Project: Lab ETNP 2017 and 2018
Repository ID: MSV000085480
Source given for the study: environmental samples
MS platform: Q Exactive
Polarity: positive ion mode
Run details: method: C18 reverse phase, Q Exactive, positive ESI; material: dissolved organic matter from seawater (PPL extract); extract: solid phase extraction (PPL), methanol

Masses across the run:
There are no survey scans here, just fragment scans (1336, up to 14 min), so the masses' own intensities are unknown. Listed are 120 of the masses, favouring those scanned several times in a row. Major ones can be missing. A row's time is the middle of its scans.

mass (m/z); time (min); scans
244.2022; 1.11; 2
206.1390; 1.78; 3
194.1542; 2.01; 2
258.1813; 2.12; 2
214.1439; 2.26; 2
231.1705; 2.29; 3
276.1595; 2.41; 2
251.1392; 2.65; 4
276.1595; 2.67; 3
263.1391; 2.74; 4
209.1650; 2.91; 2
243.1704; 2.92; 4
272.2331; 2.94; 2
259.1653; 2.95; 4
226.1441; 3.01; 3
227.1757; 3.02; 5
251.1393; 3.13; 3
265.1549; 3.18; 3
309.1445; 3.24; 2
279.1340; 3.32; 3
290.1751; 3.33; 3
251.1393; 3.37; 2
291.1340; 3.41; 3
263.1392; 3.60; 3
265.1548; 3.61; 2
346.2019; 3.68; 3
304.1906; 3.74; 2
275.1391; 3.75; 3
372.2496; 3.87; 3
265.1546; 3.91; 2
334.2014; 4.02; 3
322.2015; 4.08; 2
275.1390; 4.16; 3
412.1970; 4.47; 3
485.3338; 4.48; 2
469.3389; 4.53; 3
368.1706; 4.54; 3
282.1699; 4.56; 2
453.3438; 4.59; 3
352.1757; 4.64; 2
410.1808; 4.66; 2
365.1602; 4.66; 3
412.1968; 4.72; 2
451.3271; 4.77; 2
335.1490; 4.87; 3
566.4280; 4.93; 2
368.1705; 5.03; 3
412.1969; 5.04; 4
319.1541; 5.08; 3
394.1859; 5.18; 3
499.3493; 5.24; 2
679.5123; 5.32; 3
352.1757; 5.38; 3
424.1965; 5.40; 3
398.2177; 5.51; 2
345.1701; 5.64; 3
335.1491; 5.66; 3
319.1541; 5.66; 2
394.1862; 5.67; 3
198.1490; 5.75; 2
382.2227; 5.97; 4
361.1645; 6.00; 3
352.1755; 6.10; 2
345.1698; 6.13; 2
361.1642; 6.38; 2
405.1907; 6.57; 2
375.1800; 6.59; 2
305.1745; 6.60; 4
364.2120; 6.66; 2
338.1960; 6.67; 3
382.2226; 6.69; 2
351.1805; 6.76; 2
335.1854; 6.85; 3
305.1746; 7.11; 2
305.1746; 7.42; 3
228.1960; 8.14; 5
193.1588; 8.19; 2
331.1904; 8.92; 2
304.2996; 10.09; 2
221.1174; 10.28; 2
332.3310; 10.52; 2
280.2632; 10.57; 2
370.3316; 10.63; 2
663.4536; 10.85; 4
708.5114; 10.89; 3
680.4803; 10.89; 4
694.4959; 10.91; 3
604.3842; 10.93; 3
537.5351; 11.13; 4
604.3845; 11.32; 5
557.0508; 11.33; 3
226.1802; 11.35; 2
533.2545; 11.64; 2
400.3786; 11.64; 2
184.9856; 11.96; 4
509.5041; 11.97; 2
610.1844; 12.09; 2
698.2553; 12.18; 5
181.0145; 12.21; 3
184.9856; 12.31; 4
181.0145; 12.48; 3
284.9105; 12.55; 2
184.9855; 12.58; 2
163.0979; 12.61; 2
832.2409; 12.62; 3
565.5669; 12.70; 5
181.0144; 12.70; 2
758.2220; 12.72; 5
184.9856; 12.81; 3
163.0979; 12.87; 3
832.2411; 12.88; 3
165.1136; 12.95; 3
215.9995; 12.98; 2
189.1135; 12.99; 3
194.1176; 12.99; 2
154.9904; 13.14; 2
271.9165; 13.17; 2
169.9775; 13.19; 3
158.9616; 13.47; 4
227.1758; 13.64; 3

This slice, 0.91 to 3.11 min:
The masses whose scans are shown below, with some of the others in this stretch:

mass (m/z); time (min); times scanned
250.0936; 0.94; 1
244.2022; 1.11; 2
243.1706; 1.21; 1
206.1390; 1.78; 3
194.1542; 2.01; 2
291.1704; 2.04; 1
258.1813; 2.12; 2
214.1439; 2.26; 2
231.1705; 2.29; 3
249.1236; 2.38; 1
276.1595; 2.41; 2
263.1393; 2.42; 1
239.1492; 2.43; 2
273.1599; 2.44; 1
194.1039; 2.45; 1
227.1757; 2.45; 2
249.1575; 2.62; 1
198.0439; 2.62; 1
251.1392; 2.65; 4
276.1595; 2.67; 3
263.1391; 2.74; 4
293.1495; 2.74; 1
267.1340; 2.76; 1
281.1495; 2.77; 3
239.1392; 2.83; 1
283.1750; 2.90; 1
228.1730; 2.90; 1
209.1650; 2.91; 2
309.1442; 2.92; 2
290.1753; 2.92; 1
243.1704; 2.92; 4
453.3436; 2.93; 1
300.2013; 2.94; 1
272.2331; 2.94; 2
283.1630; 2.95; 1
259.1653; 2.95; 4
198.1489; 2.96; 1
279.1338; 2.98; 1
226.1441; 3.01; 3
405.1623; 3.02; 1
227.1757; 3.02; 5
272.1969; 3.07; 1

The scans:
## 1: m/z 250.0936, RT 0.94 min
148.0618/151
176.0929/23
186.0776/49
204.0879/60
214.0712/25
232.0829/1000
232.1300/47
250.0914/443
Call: Likely formula C10H11N5O3 ([M+H]+, ion C10H12N5O3+). Confidence 0.97.
Possible structures for C10H11N5O3 [M+H]+ (probability): 0.08 O=C(O)C(=CCNc1ncnc2nc[nH]c12)CO (in silico) | 0.06 8,5'-Cyclo-2'-deoxyadenosine, Nc1ncnc2c1nc1n2C2CC(O)C(O2)C1O | 0.86 not listed
Annotated peaks: 250.0914: C10H12N5O3+ precursor | 232.0829: C10H10N5O2+ (loss of H2O) | 204.0879: C9H10N5O+ (loss of CH2O2) | 186.0776: C9H8N5+ (loss of CH2O2 + H2O) | 148.0618: C6H6N5+ (loss of C4H6O3)

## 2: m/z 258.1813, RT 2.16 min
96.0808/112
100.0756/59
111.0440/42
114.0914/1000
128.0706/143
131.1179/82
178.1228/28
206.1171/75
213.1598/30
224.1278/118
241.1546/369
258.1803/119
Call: Likely formula C12H23N3O3 ([M+H]+, ion C12H24N3O3+). Confidence 0.97. Class: Fatty Acyls.
Possible structures for C12H23N3O3 [M+H]+ (probability): 0.18 NC(=O)CCCCCNC(=O)CCCCC(N)=O (in silico) | 0.82 not listed
Annotated peaks: 258.1803: C12H24N3O3+ precursor | 241.1546: C12H21N2O3+ (loss of NH3) | 131.1179: C6H15N2O+ (loss of C6H9NO2) | 128.0706: C6H10NO2+ (loss of C6H14N2O) | 114.0914: C6H12NO+ (loss of C6H12N2O2) | 111.0440: C6H7O2+ (loss of C6H17N3O) | 100.0756: C5H10NO+ (loss of C7H14N2O2) | 96.0808: C6H10N+ (loss of C6H14N2O3)

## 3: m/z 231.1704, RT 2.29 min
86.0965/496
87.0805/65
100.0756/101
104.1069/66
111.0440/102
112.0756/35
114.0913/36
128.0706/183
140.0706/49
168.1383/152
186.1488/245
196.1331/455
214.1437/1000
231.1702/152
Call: Likely formula C11H22N2O3 ([M+H]+, ion C11H23N2O3+). Confidence 0.73. Class: Fatty Acyls.
Possible structures for C11H22N2O3 [M+H]+ (probability): 0.14 NC(=O)CCCCC(=O)NCCCCCO (in silico) | 0.86 not listed
Annotated peaks: 231.1702: C11H23N2O3+ precursor | 214.1437: C11H20NO3+ (loss of NH3) | 196.1331: C11H18NO2+ (loss of H2O + NH3) | 186.1488: C10H20NO2+ (loss of CH3NO) | 168.1383: C10H18NO+ (loss of CH5NO2) | 128.0706: C6H10NO2+ (loss of C5H13NO) | 111.0440: C6H7O2+ | 104.1069: C5H14NO+ (loss of C6H9NO2) | 100.0756: C5H10NO+ (loss of C6H13NO2) | 87.0805: C5H11O+ (loss of C6H12N2O2) | 86.0965: C5H12N+ (loss of C6H11NO3)

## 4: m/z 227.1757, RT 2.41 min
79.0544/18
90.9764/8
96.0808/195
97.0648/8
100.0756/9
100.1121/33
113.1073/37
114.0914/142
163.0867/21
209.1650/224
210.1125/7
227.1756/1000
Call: Ion formula C12H23N2O2+; adduct and structure open. Confidence 0.99.
Annotated peaks: 227.1756: C12H23N2O2+ precursor | 209.1650: C12H21N2O+ (loss of H2O) | 114.0914: C6H12NO+ (loss of C6H11NO) | 113.1073: C6H13N2+ (loss of C6H10O2) | 100.1121: C6H14N+ (loss of C6H9NO2) | 96.0808: C6H10N+ (loss of C6H13NO2) | 79.0544: C6H7+ (loss of C6H16N2O2)

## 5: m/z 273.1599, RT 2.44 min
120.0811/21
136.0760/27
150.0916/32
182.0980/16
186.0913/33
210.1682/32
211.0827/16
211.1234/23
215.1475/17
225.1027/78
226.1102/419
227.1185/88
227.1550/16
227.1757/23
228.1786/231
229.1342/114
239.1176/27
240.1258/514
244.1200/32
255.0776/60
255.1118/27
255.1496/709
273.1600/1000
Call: Likely formula C16H20N2O2 ([M+H]+, ion C16H21N2O2+). Confidence 0.93.
Annotated peaks: 273.1600: C16H21N2O2+ precursor | 255.1496: C16H19N2O+ (loss of H2O) | 240.1258: C15H16N2O+• | 229.1342: C14H17N2O+ (loss of C2H4O) | 227.1185: C14H15N2O+ (loss of C2H6O) | 226.1102: C14H14N2O+• | 225.1027: C14H13N2O+ | 186.0913: C12H12NO+ (loss of C4H9NO) | 150.0916: C9H12NO+ (loss of C7H9NO)

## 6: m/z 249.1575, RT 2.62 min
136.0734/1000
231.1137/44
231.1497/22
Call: Ion formula C12H22N2NaO2+; adduct and structure open. Confidence 0.97.
Annotated peaks: 136.0734: C6H11NNaO+ (loss of C6H11NO)

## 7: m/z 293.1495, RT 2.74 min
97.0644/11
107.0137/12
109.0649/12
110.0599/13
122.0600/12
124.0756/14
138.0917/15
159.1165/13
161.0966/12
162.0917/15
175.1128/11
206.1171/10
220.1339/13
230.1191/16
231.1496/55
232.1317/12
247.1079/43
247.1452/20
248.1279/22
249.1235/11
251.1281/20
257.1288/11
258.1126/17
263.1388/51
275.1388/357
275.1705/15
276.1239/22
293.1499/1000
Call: Likely formula C15H20N2O4 ([M+H]+, ion C15H21N2O4+). Confidence 0.71.
Possible structures for C15H20N2O4 [M+H]+ (probability): 0.27 Epiderstatin, CC1CC(C)C(O)=NC1=CC(=O)CC1CC(=O)N=C(O)C1 | 0.11 CC1CC(C)C(O)=C(C(=N)CC2CC(=O)NC(=O)C2)C1=O | 0.05 CC12C(=O)N3CCCN4C(=O)C1(C)C1(C)C4(O)OC3C21C | 0.05 Bripiodionen, CC(C)C1OC(=C2C(=O)C(CC(N)=O)N=C2O)C=CC1C | 0.03 CC1CC(C)C(O)=C(C(=O)CC2CC(=O)NC(=O)C2)C1=N | 0.49 not listed
Annotated peaks: 293.1499: C15H21N2O4+ precursor | 276.1239: C15H18NO4+ (loss of NH3) | 275.1388: C15H19N2O3+ (loss of H2O) | 263.1388: C14H19N2O3+ (loss of CH2O) | 258.1126: C15H16NO3+ (loss of H2O + NH3) | 251.1281: C14H19O4+ (loss of CH2N2) | 248.1279: C14H18NO3+ (loss of CH3NO) | 247.1452: C14H19N2O2+ (loss of CH2O2) | 247.1079: C13H15N2O3+ (loss of C2H6O) | 231.1496: C14H19N2O+ (loss of CH2O3) | 162.0917: C10H12NO+ (loss of C5H9NO3) | 138.0917: C8H12NO+ (loss of C7H9NO3)

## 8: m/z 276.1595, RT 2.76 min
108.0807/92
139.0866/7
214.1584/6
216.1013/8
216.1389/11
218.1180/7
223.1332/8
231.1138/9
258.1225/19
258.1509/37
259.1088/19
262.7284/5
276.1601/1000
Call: Ion formula C16H22NO3+; adduct and structure open. Confidence 1.00.
Possible structures for C16H21NO3 [M+H]+ (probability): 0.13 Annotine, CC12CC34C5CCCN3CC=CC4(O)C1CC5OC2=O | 0.06 O=C1CC2=C(CCCN3CCC4=CCC(O)CC423)CO1 | 0.04 Annotinine, CC1CC23C4CCCN2CC2OC2C13C1CC4OC1=O | 0.77 not listed
Annotated peaks: 276.1601: C16H22NO3+ precursor | 223.1332: C13H19O3+ (loss of C3H3N) | 218.1180: C13H16NO2+ (loss of C3H6O) | 216.1389: C14H18NO+ (loss of C2H4O2) | 216.1013: C13H14NO2+ (loss of C3H8O) | 214.1584: C15H20N+ (loss of CH2O3) | 108.0807: C7H10N+ (loss of C9H12O3)

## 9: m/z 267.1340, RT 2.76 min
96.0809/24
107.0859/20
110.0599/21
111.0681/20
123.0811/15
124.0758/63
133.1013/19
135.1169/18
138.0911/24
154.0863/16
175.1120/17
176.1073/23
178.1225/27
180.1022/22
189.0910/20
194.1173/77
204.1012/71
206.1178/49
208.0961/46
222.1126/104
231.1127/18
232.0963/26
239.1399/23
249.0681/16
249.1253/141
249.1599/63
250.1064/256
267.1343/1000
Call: Ion formula C13H19N2O4+; adduct and structure open. Confidence 0.99.
Annotated peaks: 267.1343: C13H19N2O4+ precursor | 250.1064: C13H16NO4+ (loss of NH3) | 239.1399: C12H19N2O3+ (loss of CO) | 232.0963: C13H14NO3+ (loss of H2O + NH3) | 231.1127: C13H15N2O2+ (loss of 2 H2O) | 222.1126: C12H16NO3+ (loss of CH3NO) | 208.0961: C11H14NO3+ (loss of C2H5NO) | 206.1178: C12H16NO2+ (loss of CH3NO2) | 204.1012: C12H14NO2+ (loss of CH5NO2) | 194.1173: C11H16NO2+ (loss of C2H3NO2) | 189.0910: C12H13O2+ (loss of CH6N2O2) | 180.1022: C10H14NO2+ (loss of C3H5NO2) | 178.1225: C11H16NO+ (loss of C2H3NO3) | 176.1073: C11H14NO+ (loss of C2H5NO3) | 175.1120: C12H15O+ (loss of CH4N2O3) | 154.0863: C8H12NO2+ (loss of C5H7NO2) | 138.0911: C8H12NO+ (loss of C5H7NO3) | 135.1169: C10H15+ (loss of C3H4N2O4) | 133.1013: C10H13+ (loss of C3H6N2O4) | 124.0758: C7H10NO+ (loss of C6H9NO3) | 123.0811: C8H11O+ (loss of C5H8N2O3) | 110.0599: C6H8NO+ (loss of C7H11NO3) | 107.0859: C8H11+ (loss of C5H8N2O4) | 96.0809: C6H10N+ (loss of C7H9NO4)

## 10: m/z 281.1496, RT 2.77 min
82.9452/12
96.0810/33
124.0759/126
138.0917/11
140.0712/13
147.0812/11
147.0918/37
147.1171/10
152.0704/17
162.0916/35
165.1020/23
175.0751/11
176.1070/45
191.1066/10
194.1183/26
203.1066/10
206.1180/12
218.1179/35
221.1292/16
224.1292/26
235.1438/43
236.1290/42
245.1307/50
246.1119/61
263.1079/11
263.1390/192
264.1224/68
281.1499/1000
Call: Ion formula C14H21N2O4+; adduct and structure open. Confidence 0.96.
Annotated peaks: 281.1499: C14H21N2O4+ precursor | 264.1224: C14H18NO4+ (loss of NH3) | 263.1390: C14H19N2O3+ (loss of H2O) | 246.1119: C14H16NO3+ (loss of H2O + NH3) | 236.1290: C13H18NO3+ (loss of CH3NO) | 235.1438: C13H19N2O2+ (loss of CH2O2) | 221.1292: C12H17N2O2+ (loss of C2H4O2) | 218.1179: C13H16NO2+ (loss of CH5NO2) | 206.1180: C12H16NO2+ (loss of C2H5NO2) | 203.1066: C13H15O2+ (loss of CH6N2O2) | 194.1183: C11H16NO2+ (loss of C3H5NO2) | 191.1066: C12H15O2+ (loss of C2H6N2O2) | 176.1070: C11H14NO+ (loss of C3H7NO3) | 175.0751: C11H11O2+ (loss of C3H10N2O2) | 165.1020: C9H13N2O+ (loss of C5H8O3) | 162.0916: C10H12NO+ (loss of C4H9NO3) | 152.0704: C8H10NO2+ (loss of C6H11NO2) | 147.1171: C11H15+ (loss of C3H6N2O4) | 147.0918: C9H11N2+ (loss of C5H10O4) | 147.0812: C10H11O+ (loss of C4H10N2O3) | 140.0712: C7H10NO2+ (loss of C7H11NO2) | 138.0917: C8H12NO+ (loss of C6H9NO3) | 124.0759: C7H10NO+ (loss of C7H11NO3) | 96.0810: C6H10N+ (loss of C8H11NO4)

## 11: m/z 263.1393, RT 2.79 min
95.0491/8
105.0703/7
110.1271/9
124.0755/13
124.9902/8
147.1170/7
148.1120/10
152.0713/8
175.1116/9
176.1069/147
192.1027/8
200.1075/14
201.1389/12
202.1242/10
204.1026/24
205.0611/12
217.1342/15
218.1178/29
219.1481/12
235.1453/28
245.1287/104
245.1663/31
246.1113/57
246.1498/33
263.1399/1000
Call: Ion formula C14H19N2O3+; adduct and structure open. Confidence 0.99.
Annotated peaks: 263.1399: C14H19N2O3+ precursor | 245.1287: C14H17N2O2+ (loss of H2O) | 218.1178: C13H16NO2+ (loss of CH3NO) | 217.1342: C13H17N2O+ (loss of CH2O2) | 205.0611: C10H9N2O3+ (loss of C4H10) | 204.1026: C12H14NO2+ (loss of C2H5NO) | 201.1389: C13H17N2+ (loss of CH2O3) | 200.1075: C13H14NO+ (loss of CH5NO2) | 192.1027: C11H14NO2+ (loss of C3H5NO) | 176.1069: C11H14NO+ (loss of C3H5NO2) | 175.1116: C12H15O+ (loss of C2H4N2O2) | 152.0713: C8H10NO2+ (loss of C6H9NO) | 148.1120: C10H14N+ (loss of C4H5NO3) | 147.1170: C11H15+ (loss of C3H4N2O3) | 124.0755: C7H10NO+ (loss of C7H9NO2) | 105.0703: C8H9+ (loss of C6H10N2O3) | 95.0491: C6H7O+ (loss of C8H12N2O2)

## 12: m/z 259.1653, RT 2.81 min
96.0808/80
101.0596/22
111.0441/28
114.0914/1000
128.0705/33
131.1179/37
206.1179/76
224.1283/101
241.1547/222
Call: Likely formula C12H22N2O4 ([M+H]+, ion C12H23N2O4+). Confidence 0.99. Class: Fatty Acyls.
Possible structures for C12H22N2O4 [M+H]+ (probability): 0.15 NC(=O)CCCCCNC(=O)CCCCC(=O)O (in silico) | 0.85 not listed
Annotated peaks: 241.1547: C12H21N2O3+ (loss of H2O) | 224.1283: C12H18NO3+ (loss of H2O + NH3) | 206.1179: C12H16NO2+ (loss of 2 H2O + NH3) | 114.0914: C6H12NO+ (loss of C6H11NO3) | 96.0808: C6H10N+ (loss of C6H13NO4)

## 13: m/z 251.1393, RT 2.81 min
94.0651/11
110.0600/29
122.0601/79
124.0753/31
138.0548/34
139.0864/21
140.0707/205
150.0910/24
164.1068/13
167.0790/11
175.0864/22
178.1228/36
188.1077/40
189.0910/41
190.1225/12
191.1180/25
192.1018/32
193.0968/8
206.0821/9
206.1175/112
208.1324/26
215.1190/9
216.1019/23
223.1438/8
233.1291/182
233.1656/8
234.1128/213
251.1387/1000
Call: Likely formula C13H18N2O3 ([M+H]+, ion C13H19N2O3+). Confidence 0.71.
Annotated peaks: 251.1387: C13H19N2O3+ precursor | 234.1128: C13H16NO3+ (loss of NH3) | 233.1291: C13H17N2O2+ (loss of H2O) | 216.1019: C13H14NO2+ (loss of H2O + NH3) | 208.1324: C12H18NO2+ (loss of HNCO) | 206.1175: C12H16NO2+ (loss of CH3NO) | 206.0821: C11H12NO3+ (loss of C2H7N) | 192.1018: C11H14NO2+ (loss of C2H5NO) | 191.1180: C11H15N2O+ (loss of C2H4O2) | 190.1225: C12H16NO+ (loss of CH3NO2) | 189.0910: C12H13O2+ (loss of CH6N2O) | 188.1077: C12H14NO+ (loss of CH5NO2) | 178.1228: C11H16NO+ (loss of C2H3NO2) | 175.0864: C10H11N2O+ (loss of C3H8O2) | 164.1068: C10H14NO+ (loss of C3H5NO2) | 150.0910: C9H12NO+ (loss of C4H7NO2) | 140.0707: C7H10NO2+ (loss of C6H9NO) | 139.0864: C7H11N2O+ (loss of C6H8O2) | 138.0548: C7H8NO2+ (loss of C6H11NO) | 124.0753: C7H10NO+ (loss of C6H9NO2) | 122.0601: C7H8NO+ (loss of C6H11NO2) | 110.0600: C6H8NO+ (loss of C7H11NO2) | 94.0651: C6H8N+ (loss of C7H11NO3)

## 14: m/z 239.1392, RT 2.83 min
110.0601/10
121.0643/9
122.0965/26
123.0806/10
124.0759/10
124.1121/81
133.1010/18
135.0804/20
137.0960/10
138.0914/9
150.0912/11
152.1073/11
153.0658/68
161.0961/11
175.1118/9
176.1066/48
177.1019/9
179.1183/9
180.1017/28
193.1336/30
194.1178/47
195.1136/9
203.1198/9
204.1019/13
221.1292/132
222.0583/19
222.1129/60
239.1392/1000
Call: Ion formula C12H19N2O3+; adduct and structure open. Confidence 0.99.
Annotated peaks: 239.1392: C12H19N2O3+ precursor | 222.1129: C12H16NO3+ (loss of NH3) | 221.1292: C12H17N2O2+ (loss of H2O) | 204.1019: C12H14NO2+ (loss of H2O + NH3) | 195.1136: C10H15N2O2+ (loss of C2H4O) | 194.1178: C11H16NO2+ (loss of CH3NO) | 193.1336: C11H17N2O+ (loss of CH2O2) | 180.1017: C10H14NO2+ (loss of C2H5NO) | 179.1183: C10H15N2O+ (loss of C2H4O2) | 177.1019: C10H13N2O+ (loss of C2H6O2) | 176.1066: C11H14NO+ (loss of CH5NO2) | 161.0961: C11H13O+ (loss of CH6N2O2) | 153.0658: C7H9N2O2+ (loss of C5H10O) | 152.1073: C9H14NO+ (loss of C3H5NO2) | 150.0912: C9H12NO+ (loss of C3H7NO2) | 138.0914: C8H12NO+ (loss of C4H7NO2) | 137.0960: C9H13O+ (loss of C3H6N2O2) | 135.0804: C9H11O+ (loss of C3H8N2O2) | 133.1010: C10H13+ (loss of C2H6N2O3) | 124.1121: C8H14N+ (loss of C4H5NO3) | 124.0759: C7H10NO+ (loss of C5H9NO2) | 123.0806: C8H11O+ (loss of C4H8N2O2) | 122.0965: C8H12N+ (loss of C4H7NO3) | 121.0643: C8H9O+ (loss of C4H10N2O2) | 110.0601: C6H8NO+ (loss of C6H11NO2)

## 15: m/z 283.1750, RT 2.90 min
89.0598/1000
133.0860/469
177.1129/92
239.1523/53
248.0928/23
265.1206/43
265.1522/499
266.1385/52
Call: Likely Hexaethylene glycol, OCCOCCOCCOCCOCCOCCO (C12H26O7, [M+H]+). Confidence 0.82. Class: Organooxygen compounds.
Possible structures for C12H26O7 [M+H]+ (probability): 0.82 Hexaethylene glycol, OCCOCCOCCOCCOCCOCCO | 0.18 not listed
Annotated peaks: 177.1129: C8H17O4+ (loss of C4H10O3) | 133.0860: C6H13O3+ (loss of C6H14O4) | 89.0598: C4H9O2+ (loss of C8H18O5)

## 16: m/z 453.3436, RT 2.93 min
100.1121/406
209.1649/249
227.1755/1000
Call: Ion formula C24H45N4O4+; adduct and structure open. Confidence 0.91.
Annotated peaks: 227.1755: C12H23N2O2+ | 209.1649: C12H21N2O+ | 100.1121: C6H14N+

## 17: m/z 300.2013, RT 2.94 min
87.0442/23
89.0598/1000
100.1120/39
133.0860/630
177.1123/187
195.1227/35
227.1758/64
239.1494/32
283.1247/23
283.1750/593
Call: Comes out with scan 15, and together they fit one molecule, C12H26O7, as [M+H]+ there and [M+NH4]+ here. Best structure, with high confidence: Hexaethylene glycol, OCCOCCOCCOCCOCCOCCO (C12H26O7, [M+NH4]+). Confidence 0.95. Class: Organooxygen compounds.
Possible structures for C12H26O7 [M+NH4]+ (probability): 0.95 Hexaethylene glycol, OCCOCCOCCOCCOCCOCCO | 0.05 not listed
Annotated peaks: 283.1750: C12H27O7+ (loss of NH3) | 133.0860: C6H13O3+ | 89.0598: C4H9O2+

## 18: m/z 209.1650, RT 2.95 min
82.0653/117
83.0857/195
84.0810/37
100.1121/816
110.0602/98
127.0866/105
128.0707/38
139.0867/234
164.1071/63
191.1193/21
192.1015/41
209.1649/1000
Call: Ion formula C12H21N2O+; adduct and structure open. Confidence 1.00.
Annotated peaks: 209.1649: C12H21N2O+ precursor | 164.1071: C10H14NO+ (loss of C2H7N) | 139.0867: C7H11N2O+ (loss of C5H10) | 127.0866: C6H11N2O+ (loss of C6H10) | 110.0602: C6H8NO+ (loss of C6H13N) | 100.1121: C6H14N+ (loss of C6H7NO) | 84.0810: C5H10N+ (loss of C7H11NO) | 83.0857: C6H11+ (loss of C6H10N2O) | 82.0653: C5H8N+ (loss of C7H13NO)

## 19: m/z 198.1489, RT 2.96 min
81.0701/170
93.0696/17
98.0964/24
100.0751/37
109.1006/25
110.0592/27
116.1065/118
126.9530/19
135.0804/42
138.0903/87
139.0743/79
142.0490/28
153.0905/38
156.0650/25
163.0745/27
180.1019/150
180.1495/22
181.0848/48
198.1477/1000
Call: Ion formula C11H20NO2+; adduct and structure open. Confidence 0.98.
Annotated peaks: 198.1477: C11H20NO2+ precursor | 153.0905: C9H13O2+ (loss of C2H7N) | 138.0903: C8H12NO+ (loss of C3H8O) | 135.0804: C9H11O+ | 116.1065: C6H14NO+ (loss of C5H6O) | 110.0592: C6H8NO+ (loss of C5H12O) | 109.1006: C8H13+ (loss of C3H7NO2) | 100.0751: C5H10NO+ (loss of C6H10O) | 98.0964: C6H12N+ (loss of C5H8O2) | 93.0696: C7H9+ (loss of C4H11NO2) | 81.0701: C6H9+ (loss of C5H11NO2)

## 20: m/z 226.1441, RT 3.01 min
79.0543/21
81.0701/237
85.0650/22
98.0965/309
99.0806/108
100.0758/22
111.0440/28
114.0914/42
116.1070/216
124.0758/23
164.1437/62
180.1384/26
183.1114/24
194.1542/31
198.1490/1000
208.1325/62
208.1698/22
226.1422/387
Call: Ion formula C12H20NO3+; adduct and structure open. Confidence 1.00.
Annotated peaks: 226.1422: C12H20NO3+ precursor | 208.1325: C12H18NO2+ (loss of H2O) | 198.1490: C11H20NO2+ (loss of CO) | 164.1437: C11H18N+ (loss of CH2O3) | 116.1070: C6H14NO+ (loss of C6H6O2) | 114.0914: C6H12NO+ (loss of C6H8O2) | 99.0806: C6H11O+ (loss of C6H9NO2) | 98.0965: C6H12N+ (loss of C6H8O3) | 81.0701: C6H9+ (loss of C6H11NO3)

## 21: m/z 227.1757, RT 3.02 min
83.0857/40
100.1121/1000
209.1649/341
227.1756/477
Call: Ion formula C12H23N2O2+; adduct and structure open. Confidence 1.00.
Annotated peaks: 227.1756: C12H23N2O2+ precursor | 209.1649: C12H21N2O+ (loss of H2O) | 100.1121: C6H14N+ (loss of C6H9NO2)

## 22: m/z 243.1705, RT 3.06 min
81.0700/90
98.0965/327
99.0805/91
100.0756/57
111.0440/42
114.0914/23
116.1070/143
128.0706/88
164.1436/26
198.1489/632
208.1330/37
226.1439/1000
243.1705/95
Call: Ion formula C12H23N2O3+; adduct and structure open. Confidence 1.00.
Possible structures for C12H22N2O3 [M+H]+ (probability): 0.11 NC(=O)CCCCC(=O)NCCCCCC=O (in silico) | 0.89 not listed
Annotated peaks: 243.1705: C12H23N2O3+ precursor | 226.1439: C12H20NO3+ (loss of NH3) | 198.1489: C11H20NO2+ (loss of CH3NO) | 128.0706: C6H10NO2+ (loss of C6H13NO) | 116.1070: C6H14NO+ (loss of C6H9NO2) | 111.0440: C6H7O2+ (loss of C6H16N2O) | 100.0756: C5H10NO+ (loss of C7H13NO2) | 99.0805: C6H11O+ (loss of C6H12N2O2) | 98.0965: C6H12N+ (loss of C6H11NO3) | 81.0700: C6H9+ (loss of C6H14N2O3)

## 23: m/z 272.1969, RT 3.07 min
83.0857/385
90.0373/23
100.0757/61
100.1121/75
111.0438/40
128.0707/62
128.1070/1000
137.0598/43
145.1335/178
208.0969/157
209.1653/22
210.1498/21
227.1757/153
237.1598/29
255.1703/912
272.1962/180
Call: Ion formula C13H26N3O3+; adduct and structure open. Confidence 0.96. Class: Carboxylic acids and derivatives.
Annotated peaks: 272.1962: C13H26N3O3+ precursor | 255.1703: C13H23N2O3+ (loss of NH3) | 227.1757: C12H23N2O2+ (loss of CH3NO) | 145.1335: C7H17N2O+ (loss of C6H9NO2) | 137.0598: C8H9O2+ | 128.1070: C7H14NO+ (loss of C6H12N2O2) | 128.0707: C6H10NO2+ (loss of C7H16N2O) | 100.1121: C6H14N+ (loss of C7H12N2O3) | 100.0757: C5H10NO+ (loss of C8H16N2O2) | 83.0857: C6H11+ (loss of C7H15N3O3)

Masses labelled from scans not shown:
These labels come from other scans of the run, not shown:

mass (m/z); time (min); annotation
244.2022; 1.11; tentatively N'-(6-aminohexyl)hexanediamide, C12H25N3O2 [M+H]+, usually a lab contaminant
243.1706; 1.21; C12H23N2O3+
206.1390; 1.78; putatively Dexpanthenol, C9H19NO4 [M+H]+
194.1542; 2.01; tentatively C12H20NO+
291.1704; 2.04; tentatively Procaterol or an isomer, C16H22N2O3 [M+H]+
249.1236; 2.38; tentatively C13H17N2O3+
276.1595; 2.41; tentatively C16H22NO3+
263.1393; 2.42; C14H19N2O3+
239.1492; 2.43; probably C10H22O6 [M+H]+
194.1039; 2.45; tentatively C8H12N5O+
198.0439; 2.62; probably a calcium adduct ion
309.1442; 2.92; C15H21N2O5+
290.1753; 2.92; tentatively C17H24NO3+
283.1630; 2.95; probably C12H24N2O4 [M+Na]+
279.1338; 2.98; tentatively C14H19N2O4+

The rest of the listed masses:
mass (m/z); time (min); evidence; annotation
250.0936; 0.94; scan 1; probably C10H11N5O3 [M+H]+
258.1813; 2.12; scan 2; probably C12H23N3O3 [M+H]+
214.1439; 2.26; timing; probably [M+H-NH3]+ of the molecule that gives 231.1705 (C11H22N2O3)
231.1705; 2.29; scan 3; probably C11H22N2O3 [M+H]+
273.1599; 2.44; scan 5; probably C16H20N2O2 [M+H]+
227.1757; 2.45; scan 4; C12H23N2O2+
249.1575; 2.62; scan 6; C12H22N2NaO2+
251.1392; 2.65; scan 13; probably C13H18N2O3 [M+H]+
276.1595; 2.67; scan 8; C16H22NO3+
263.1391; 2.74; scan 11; C14H19N2O3+
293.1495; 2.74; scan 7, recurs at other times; probably C15H20N2O4 [M+H]+ (perhaps background, or a peak's tail)
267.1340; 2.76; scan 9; C13H19N2O4+
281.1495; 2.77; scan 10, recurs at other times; C14H21N2O4+ (perhaps background, or a peak's tail)
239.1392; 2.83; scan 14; C12H19N2O3+
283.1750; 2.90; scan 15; likely Hexaethylene glycol, C12H26O7 [M+H]+, usually a lab contaminant
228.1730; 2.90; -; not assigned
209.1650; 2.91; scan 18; C12H21N2O+
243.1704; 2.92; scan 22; C12H23N2O3+
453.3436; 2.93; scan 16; C24H45N4O4+
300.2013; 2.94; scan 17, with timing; probably [M+NH4]+ of the molecule that gives 283.1750 (likely Hexaethylene glycol), usually a lab contaminant
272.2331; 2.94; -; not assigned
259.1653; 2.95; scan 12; probably C12H22N2O4 [M+H]+
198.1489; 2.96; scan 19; C11H20NO2+
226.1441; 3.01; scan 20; C12H20NO3+
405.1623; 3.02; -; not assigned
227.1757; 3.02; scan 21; C12H23N2O2+
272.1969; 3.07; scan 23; C13H26N3O3+

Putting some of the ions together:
- At 2.29 min, 2 masses probably come from one molecule, C11H22N2O3: 231.1705 [M+H]+ and 214.1439 [M+H-NH3]+.
- At 2.90 min, 2 masses probably come from one molecule, likely Hexaethylene glycol (C12H26O7), usually a lab contaminant: 283.1750 [M+H]+ and 300.2013 [M+NH4]+.